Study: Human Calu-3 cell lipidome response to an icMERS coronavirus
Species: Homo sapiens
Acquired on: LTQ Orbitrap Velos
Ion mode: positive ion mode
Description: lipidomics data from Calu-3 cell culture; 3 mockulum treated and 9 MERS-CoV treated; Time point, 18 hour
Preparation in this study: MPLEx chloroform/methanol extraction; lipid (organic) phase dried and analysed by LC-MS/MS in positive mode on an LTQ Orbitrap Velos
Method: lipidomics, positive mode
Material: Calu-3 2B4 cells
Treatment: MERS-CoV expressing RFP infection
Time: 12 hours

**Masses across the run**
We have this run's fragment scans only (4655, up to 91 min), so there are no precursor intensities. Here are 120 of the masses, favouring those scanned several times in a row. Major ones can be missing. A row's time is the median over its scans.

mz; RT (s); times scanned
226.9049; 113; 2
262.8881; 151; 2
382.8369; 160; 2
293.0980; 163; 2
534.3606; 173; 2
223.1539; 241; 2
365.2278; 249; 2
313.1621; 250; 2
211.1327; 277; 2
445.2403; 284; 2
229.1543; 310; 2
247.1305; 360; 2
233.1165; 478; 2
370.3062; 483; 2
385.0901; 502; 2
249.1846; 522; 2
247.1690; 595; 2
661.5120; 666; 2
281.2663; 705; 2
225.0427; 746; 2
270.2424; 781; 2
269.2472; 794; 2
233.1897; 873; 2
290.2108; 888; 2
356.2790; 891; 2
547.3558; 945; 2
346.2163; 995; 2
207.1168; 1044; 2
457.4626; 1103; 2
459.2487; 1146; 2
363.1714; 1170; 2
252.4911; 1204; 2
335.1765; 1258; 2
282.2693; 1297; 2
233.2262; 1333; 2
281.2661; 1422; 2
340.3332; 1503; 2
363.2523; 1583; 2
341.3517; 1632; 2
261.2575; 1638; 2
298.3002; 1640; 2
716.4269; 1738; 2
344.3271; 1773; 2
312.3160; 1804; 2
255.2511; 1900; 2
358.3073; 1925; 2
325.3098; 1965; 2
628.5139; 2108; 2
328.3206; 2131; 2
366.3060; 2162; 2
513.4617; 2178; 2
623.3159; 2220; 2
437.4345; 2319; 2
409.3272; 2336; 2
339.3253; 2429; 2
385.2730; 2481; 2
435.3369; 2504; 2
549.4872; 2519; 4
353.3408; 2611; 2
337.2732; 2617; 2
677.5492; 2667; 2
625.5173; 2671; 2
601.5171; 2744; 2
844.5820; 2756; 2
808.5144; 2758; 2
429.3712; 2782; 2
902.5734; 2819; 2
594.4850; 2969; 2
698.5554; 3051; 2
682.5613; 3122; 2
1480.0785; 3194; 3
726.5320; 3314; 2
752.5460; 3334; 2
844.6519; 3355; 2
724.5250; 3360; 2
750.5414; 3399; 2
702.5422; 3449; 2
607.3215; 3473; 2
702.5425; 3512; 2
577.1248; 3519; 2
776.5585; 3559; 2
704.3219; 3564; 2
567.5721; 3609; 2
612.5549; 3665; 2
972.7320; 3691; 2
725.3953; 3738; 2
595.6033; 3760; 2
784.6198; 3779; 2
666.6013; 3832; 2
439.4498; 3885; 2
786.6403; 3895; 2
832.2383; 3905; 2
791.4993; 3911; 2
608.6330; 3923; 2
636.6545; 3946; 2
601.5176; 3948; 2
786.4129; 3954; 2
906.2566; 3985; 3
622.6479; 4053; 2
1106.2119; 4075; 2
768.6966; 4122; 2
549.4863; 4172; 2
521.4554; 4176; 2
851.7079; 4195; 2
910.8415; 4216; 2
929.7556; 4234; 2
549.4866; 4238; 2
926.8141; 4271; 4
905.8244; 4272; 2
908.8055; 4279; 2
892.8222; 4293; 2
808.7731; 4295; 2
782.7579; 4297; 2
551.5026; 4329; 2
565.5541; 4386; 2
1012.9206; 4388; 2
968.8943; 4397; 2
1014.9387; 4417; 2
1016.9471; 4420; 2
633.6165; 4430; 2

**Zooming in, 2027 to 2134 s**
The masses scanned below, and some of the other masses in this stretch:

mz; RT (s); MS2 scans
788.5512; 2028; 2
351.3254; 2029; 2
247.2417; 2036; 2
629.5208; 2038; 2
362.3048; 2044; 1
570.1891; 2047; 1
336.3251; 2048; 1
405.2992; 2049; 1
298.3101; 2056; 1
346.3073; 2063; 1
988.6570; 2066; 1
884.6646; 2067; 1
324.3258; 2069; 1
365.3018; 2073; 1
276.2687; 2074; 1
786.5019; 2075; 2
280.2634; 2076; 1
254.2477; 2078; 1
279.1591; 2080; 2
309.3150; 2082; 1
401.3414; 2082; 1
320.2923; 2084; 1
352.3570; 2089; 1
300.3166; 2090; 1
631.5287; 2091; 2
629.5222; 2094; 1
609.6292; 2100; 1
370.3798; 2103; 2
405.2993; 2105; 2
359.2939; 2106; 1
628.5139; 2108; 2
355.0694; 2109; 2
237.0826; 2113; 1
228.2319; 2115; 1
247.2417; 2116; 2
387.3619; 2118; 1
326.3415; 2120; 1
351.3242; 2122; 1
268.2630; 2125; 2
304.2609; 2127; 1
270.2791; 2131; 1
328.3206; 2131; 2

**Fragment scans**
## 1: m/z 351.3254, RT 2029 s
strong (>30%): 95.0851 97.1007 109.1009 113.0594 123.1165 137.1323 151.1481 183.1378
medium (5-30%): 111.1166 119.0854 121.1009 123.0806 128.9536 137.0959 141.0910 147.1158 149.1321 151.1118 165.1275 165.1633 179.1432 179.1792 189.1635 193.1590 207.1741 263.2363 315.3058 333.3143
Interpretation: Composition C23H43O2+; not identified further. Confidence 0.98.
Peak formulas, by exact mass: 95.0851: C7H11+ | 97.1007: C7H13+ | 109.1009: C8H13+ | 111.1166: C8H15+ | 113.0594: C6H9O2+ | 119.0854: C9H11+ | 121.1009: C9H13+ | 123.0806: C8H11O+ | 123.1165: C9H15+ | 137.0959: C9H13O+ | 137.1323: C10H17+ | 141.0910: C8H13O2+ | 147.1158: C11H15+ | 149.1321: C11H17+ | 151.1118: C10H15O+ | 151.1481: C11H19+ | 165.1275: C11H17O+ | 165.1633: C12H21+ | 179.1432: C12H19O+ | 179.1792: C13H23+ | 183.1378: C11H19O2+ | 189.1635: C14H21+ | 193.1590: C13H21O+ | 207.1741: C14H23O+ | 263.2363: C18H31O+ | 333.3143: C23H41O+

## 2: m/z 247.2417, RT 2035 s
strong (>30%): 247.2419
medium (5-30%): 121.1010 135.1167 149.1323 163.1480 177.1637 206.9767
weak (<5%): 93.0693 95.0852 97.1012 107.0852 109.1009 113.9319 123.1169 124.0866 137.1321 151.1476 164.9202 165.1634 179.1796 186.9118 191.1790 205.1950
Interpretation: Composition C18H31+; not identified further. Confidence 1.00.
Peak formulas, by exact mass: 93.0693: C7H9+ | 95.0852: C7H11+ | 107.0852: C8H11+ | 109.1009: C8H13+ | 121.1010: C9H13+ | 123.1169: C9H15+ | 135.1167: C10H15+ | 137.1321: C10H17+ | 149.1323: C11H17+ | 151.1476: C11H19+ | 163.1480: C12H19+ | 165.1634: C12H21+ | 177.1637: C13H21+ | 191.1790: C14H23+ | 205.1950: C15H25+ | 247.2419: C18H31+ (precursor)

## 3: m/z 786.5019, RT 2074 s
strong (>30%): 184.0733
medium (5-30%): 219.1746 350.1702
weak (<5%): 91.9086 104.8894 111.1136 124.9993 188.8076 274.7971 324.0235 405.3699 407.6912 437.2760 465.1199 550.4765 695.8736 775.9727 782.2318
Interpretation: Formula only (level 4): ion C45H73NO8P+; adduct uncertain.
Peak formulas, by exact mass: 184.0733: C5H15NO4P+ | 219.1746: C15H23O+

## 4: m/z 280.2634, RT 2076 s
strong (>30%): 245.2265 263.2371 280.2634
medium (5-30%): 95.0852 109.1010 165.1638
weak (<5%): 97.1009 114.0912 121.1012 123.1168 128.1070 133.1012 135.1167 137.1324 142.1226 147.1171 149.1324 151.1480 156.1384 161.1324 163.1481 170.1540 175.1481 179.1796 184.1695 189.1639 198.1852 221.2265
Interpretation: Composition C18H34NO+; not identified further. Confidence 1.00.
Peak formulas, by exact mass: 95.0852: C7H11+ | 109.1010: C8H13+ | 114.0912: C6H12NO+ | 121.1012: C9H13+ | 123.1168: C9H15+ | 128.1070: C7H14NO+ | 133.1012: C10H13+ | 135.1167: C10H15+ | 137.1324: C10H17+ | 142.1226: C8H16NO+ | 147.1171: C11H15+ | 149.1324: C11H17+ | 151.1480: C11H19+ | 156.1384: C9H18NO+ | 163.1481: C12H19+ | 165.1638: C12H21+ | 170.1540: C10H20NO+ | 179.1796: C13H23+ | 184.1695: C11H22NO+ | 198.1852: C12H24NO+ | 221.2265: C16H29+ | 245.2265: C18H29+ | 263.2371: C18H31O+ | 280.2634: C18H34NO+ (precursor)

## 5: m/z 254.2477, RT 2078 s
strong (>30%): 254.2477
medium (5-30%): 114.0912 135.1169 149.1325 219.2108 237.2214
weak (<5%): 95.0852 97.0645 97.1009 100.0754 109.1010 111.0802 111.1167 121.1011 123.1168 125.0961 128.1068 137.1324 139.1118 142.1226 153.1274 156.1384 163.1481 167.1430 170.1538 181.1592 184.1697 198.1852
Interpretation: Likely formula C16H31NO ([M+H]+, ion C16H32NO+). Confidence 0.91. Class: Fatty Acyls.
Peak formulas, by exact mass: 95.0852: C7H11+ | 97.0645: C6H9O+ | 97.1009: C7H13+ | 100.0754: C5H10NO+ | 109.1010: C8H13+ | 111.0802: C7H11O+ | 111.1167: C8H15+ | 114.0912: C6H12NO+ | 121.1011: C9H13+ | 123.1168: C9H15+ | 125.0961: C8H13O+ | 128.1068: C7H14NO+ | 135.1169: C10H15+ | 137.1324: C10H17+ | 139.1118: C9H15O+ | 142.1226: C8H16NO+ | 153.1274: C10H17O+ | 156.1384: C9H18NO+ | 167.1430: C11H19O+ | 170.1538: C10H20NO+ | 181.1592: C12H21O+ | 184.1697: C11H22NO+ | 198.1852: C12H24NO+ | 219.2108: C16H27+ | 237.2214: C16H29O+ | 254.2477: C16H32NO+ (precursor)

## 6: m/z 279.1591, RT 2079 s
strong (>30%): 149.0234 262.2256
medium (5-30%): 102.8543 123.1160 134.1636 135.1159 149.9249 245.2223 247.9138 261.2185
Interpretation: Likely formula C16H22O4 ([M+H]+, ion C16H23O4+). Confidence 0.95. Class: Benzene and substituted derivatives.
Chance of each structure for C16H22O4 [M+H]+: Dibutyl phthalate, CCCCOC(=O)c1ccccc1C(=O)OCCCC, p=0.30 | Diisobutyl phthalate, CC(C)COC(=O)c1ccccc1C(=O)OCC(C)C, p=0.03 | not listed, p=0.67
Peak formulas, by exact mass: 123.1160: C9H15+ | 135.1159: C10H15+ | 149.0234: C8H5O3+

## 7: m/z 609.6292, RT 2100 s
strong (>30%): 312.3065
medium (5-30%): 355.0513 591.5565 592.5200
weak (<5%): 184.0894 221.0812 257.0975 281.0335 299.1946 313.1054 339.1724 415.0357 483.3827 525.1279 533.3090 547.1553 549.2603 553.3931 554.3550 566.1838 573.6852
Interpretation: Likely siloxane background ion. This scan alone may not settle the call. Confidence 0.93.

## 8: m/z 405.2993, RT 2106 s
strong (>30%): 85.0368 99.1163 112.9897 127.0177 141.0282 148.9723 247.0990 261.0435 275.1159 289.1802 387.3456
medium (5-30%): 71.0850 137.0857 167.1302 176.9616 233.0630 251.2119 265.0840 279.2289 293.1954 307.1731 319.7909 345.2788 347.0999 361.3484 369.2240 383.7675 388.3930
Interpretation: Tentative composition C25H41O4+. This scan alone may not settle the call. Some main peaks are unassigned, so the spectrum may be mixed.

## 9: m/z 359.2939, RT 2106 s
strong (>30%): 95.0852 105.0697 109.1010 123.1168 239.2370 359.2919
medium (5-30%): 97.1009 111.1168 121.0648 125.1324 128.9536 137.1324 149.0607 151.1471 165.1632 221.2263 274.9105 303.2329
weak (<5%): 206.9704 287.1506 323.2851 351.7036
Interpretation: Candidate ion formulas, none certain: C24H39O2+, score 0.83. Assuming C24H39O2+: peaks explained: 303.2329 C20H31O2+, 239.2370 C16H31O+, 221.2263 C16H29+, 165.1632 C12H21+, 151.1471 C11H19+, 137.1324 C10H17+, 125.1324 C9H17+, 123.1168 C9H15+, 121.0648 C8H9O+, 111.1168 C8H15+, 109.1010 C8H13+, 105.0697 C8H9+, 97.1009 C7H13+, 95.0852 C7H11+. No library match.

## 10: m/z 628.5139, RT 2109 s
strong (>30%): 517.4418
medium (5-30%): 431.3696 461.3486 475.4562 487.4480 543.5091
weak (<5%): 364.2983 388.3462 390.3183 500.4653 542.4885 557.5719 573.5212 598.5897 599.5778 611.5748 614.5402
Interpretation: Likely inorganic or metal-containing ion. This scan alone may not settle the call. Confidence 0.78.

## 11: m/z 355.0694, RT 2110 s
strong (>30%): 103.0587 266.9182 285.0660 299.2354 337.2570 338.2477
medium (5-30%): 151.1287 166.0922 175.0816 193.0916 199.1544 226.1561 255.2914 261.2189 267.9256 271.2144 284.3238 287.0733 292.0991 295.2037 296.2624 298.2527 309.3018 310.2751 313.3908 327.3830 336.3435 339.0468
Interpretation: Likely siloxane background ion. This scan alone may not settle the call. Confidence 0.93.

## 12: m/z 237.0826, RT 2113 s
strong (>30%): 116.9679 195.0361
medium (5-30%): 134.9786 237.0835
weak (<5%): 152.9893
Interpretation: Likely inorganic or metal-containing ion. Confidence 0.93.

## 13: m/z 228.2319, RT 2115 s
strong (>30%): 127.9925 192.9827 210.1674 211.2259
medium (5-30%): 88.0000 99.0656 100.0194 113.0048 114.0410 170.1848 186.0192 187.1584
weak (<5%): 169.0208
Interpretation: Tentative composition C14H30NO+. This scan alone may not settle the call. Some main peaks are unassigned, so the spectrum may be mixed.

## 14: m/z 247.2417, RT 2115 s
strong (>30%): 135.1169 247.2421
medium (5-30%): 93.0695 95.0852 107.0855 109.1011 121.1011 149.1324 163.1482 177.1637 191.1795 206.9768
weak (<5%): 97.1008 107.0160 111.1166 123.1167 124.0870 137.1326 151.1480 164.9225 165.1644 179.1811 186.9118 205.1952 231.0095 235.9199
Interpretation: Composition C18H31+; not identified further. Confidence 1.00.
Peak formulas, by exact mass: 93.0695: C7H9+ | 95.0852: C7H11+ | 97.1008: C7H13+ | 107.0855: C8H11+ | 109.1011: C8H13+ | 111.1166: C8H15+ | 121.1011: C9H13+ | 123.1167: C9H15+ | 135.1169: C10H15+ | 137.1326: C10H17+ | 149.1324: C11H17+ | 151.1480: C11H19+ | 163.1482: C12H19+ | 165.1644: C12H21+ | 177.1637: C13H21+ | 191.1795: C14H23+ | 205.1952: C15H25+ | 247.2421: C18H31+ (precursor)

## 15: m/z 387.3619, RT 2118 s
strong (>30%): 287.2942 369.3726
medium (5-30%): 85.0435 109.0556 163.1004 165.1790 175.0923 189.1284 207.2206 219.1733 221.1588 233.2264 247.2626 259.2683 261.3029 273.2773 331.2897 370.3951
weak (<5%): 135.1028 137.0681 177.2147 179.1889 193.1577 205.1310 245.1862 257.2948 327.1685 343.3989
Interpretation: Composition C27H47O+; not identified further. This scan alone may not settle the call. Some main peaks are unassigned, so the spectrum may be mixed.

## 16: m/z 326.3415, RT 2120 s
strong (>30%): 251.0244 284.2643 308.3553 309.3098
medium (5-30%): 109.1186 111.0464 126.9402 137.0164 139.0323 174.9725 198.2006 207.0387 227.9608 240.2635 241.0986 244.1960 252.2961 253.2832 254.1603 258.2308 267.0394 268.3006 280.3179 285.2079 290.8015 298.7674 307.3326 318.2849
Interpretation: Tentative composition C21H44NO+. This scan alone may not settle the call. Some main peaks are unassigned, so the spectrum may be mixed.

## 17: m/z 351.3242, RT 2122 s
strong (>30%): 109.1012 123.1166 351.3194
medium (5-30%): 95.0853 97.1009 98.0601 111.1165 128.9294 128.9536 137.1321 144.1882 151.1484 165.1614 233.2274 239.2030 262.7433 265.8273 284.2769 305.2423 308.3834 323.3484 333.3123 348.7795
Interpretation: Fragments with one fitting formula: 151.1484 C11H19+, 137.1321 C10H17+, 123.1166 C9H15+, 111.1165 C8H15+, 109.1012 C8H13+, 98.0601 C5H8NO+, 97.1009 C7H13+, 95.0853 C7H11+. No formula scored well. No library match.

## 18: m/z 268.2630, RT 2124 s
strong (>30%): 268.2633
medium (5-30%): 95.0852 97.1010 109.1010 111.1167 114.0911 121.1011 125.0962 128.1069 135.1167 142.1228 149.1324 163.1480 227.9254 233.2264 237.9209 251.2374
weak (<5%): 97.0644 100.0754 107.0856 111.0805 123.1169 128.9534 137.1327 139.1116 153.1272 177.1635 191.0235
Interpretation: Likely the lipid FA 17:1 amide (C17H33NO, [M+H]+). Confidence 0.78.
Peak formulas, by exact mass: 95.0852: C7H11+ | 97.0644: C6H9O+ | 97.1010: C7H13+ | 100.0754: C5H10NO+ | 107.0856: C8H11+ | 109.1010: C8H13+ | 111.0805: C7H11O+ | 111.1167: C8H15+ | 114.0911: C6H12NO+ | 121.1011: C9H13+ | 123.1169: C9H15+ | 125.0962: C8H13O+ | 128.1069: C7H14NO+ | 135.1167: C10H15+ | 137.1327: C10H17+ | 139.1116: C9H15O+ | 142.1228: C8H16NO+ | 153.1272: C10H17O+ | 233.2264: C17H29+ | 251.2374: C17H31O+ | 268.2633: C17H34NO+ (precursor)

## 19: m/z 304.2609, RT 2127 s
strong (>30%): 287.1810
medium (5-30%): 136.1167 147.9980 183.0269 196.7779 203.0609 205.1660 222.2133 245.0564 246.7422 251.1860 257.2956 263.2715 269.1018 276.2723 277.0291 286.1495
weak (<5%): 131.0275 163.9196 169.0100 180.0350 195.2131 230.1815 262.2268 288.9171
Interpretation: Tentative composition C18H35NNaO+. Another ion of the same compound would help confirm this. Some main peaks are unassigned, so the spectrum may be mixed.

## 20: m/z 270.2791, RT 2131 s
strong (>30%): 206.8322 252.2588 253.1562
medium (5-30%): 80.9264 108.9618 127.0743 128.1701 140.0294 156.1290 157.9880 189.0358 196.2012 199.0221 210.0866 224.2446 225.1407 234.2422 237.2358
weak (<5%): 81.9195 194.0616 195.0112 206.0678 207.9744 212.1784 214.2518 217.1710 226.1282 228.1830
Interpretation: Tentative composition C17H36NO+. This scan alone may not settle the call. Some main peaks are unassigned, so the spectrum may be mixed.

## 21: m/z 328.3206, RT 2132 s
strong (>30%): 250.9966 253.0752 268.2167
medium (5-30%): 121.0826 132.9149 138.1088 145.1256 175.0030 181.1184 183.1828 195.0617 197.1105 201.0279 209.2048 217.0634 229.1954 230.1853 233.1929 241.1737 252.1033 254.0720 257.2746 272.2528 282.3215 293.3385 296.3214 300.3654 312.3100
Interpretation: Tentative composition C20H42NO2+. Some main peaks are unassigned, so the spectrum may be mixed.

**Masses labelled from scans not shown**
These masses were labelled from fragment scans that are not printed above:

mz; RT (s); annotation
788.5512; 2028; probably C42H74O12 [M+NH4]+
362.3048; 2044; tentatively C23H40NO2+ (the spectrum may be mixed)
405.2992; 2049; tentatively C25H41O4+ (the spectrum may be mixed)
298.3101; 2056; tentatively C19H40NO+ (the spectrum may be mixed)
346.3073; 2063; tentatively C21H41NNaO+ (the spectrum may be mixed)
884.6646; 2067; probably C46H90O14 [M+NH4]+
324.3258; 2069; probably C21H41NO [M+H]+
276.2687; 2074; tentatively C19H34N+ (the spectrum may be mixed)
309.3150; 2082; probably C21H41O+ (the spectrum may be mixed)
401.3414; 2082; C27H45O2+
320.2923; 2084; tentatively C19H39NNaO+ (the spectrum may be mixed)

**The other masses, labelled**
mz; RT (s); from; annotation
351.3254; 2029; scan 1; C23H43O2+
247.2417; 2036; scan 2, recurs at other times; C18H31+ (perhaps background, or a peak's tail)
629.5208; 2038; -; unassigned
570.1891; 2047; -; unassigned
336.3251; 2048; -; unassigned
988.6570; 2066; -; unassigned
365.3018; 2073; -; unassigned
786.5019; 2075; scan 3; C45H73NO8P+
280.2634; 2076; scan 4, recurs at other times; C18H34NO+ (perhaps background, or a peak's tail)
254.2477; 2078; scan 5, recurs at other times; probably C16H31NO [M+H]+ (perhaps background, or a peak's tail)
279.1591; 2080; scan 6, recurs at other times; probably C16H22O4 [M+H]+ (perhaps background, or a peak's tail)
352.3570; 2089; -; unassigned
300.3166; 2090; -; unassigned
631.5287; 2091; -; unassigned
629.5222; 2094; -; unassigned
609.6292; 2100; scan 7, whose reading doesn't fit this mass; unassigned
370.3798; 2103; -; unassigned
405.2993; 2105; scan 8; tentatively C25H41O4+ (the spectrum may be mixed)
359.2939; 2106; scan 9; unassigned
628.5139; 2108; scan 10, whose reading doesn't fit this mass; unassigned
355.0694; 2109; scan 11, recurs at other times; probably a siloxane background ion (perhaps background, or a peak's tail)
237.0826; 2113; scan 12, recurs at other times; probably an inorganic or metal-containing ion (perhaps background, or a peak's tail)
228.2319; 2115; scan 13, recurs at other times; tentatively C14H30NO+ (the spectrum may be mixed) (perhaps background, or a peak's tail)
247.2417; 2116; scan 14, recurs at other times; C18H31+ (perhaps background, or a peak's tail)
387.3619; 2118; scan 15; probably C27H47O+ (the spectrum may be mixed)
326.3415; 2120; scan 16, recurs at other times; tentatively C21H44NO+ (the spectrum may be mixed) (perhaps background, or a peak's tail)
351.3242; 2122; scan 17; unassigned
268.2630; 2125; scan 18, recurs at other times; likely FA 17:1 amide, C17H33NO [M+H]+, usually a lab contaminant (perhaps background, or a peak's tail)
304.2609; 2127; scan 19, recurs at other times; tentatively C18H35NNaO+ (the spectrum may be mixed) (perhaps background, or a peak's tail)
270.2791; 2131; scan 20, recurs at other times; tentatively C17H36NO+ (the spectrum may be mixed) (perhaps background, or a peak's tail)
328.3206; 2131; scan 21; tentatively C20H42NO2+ (the spectrum may be mixed)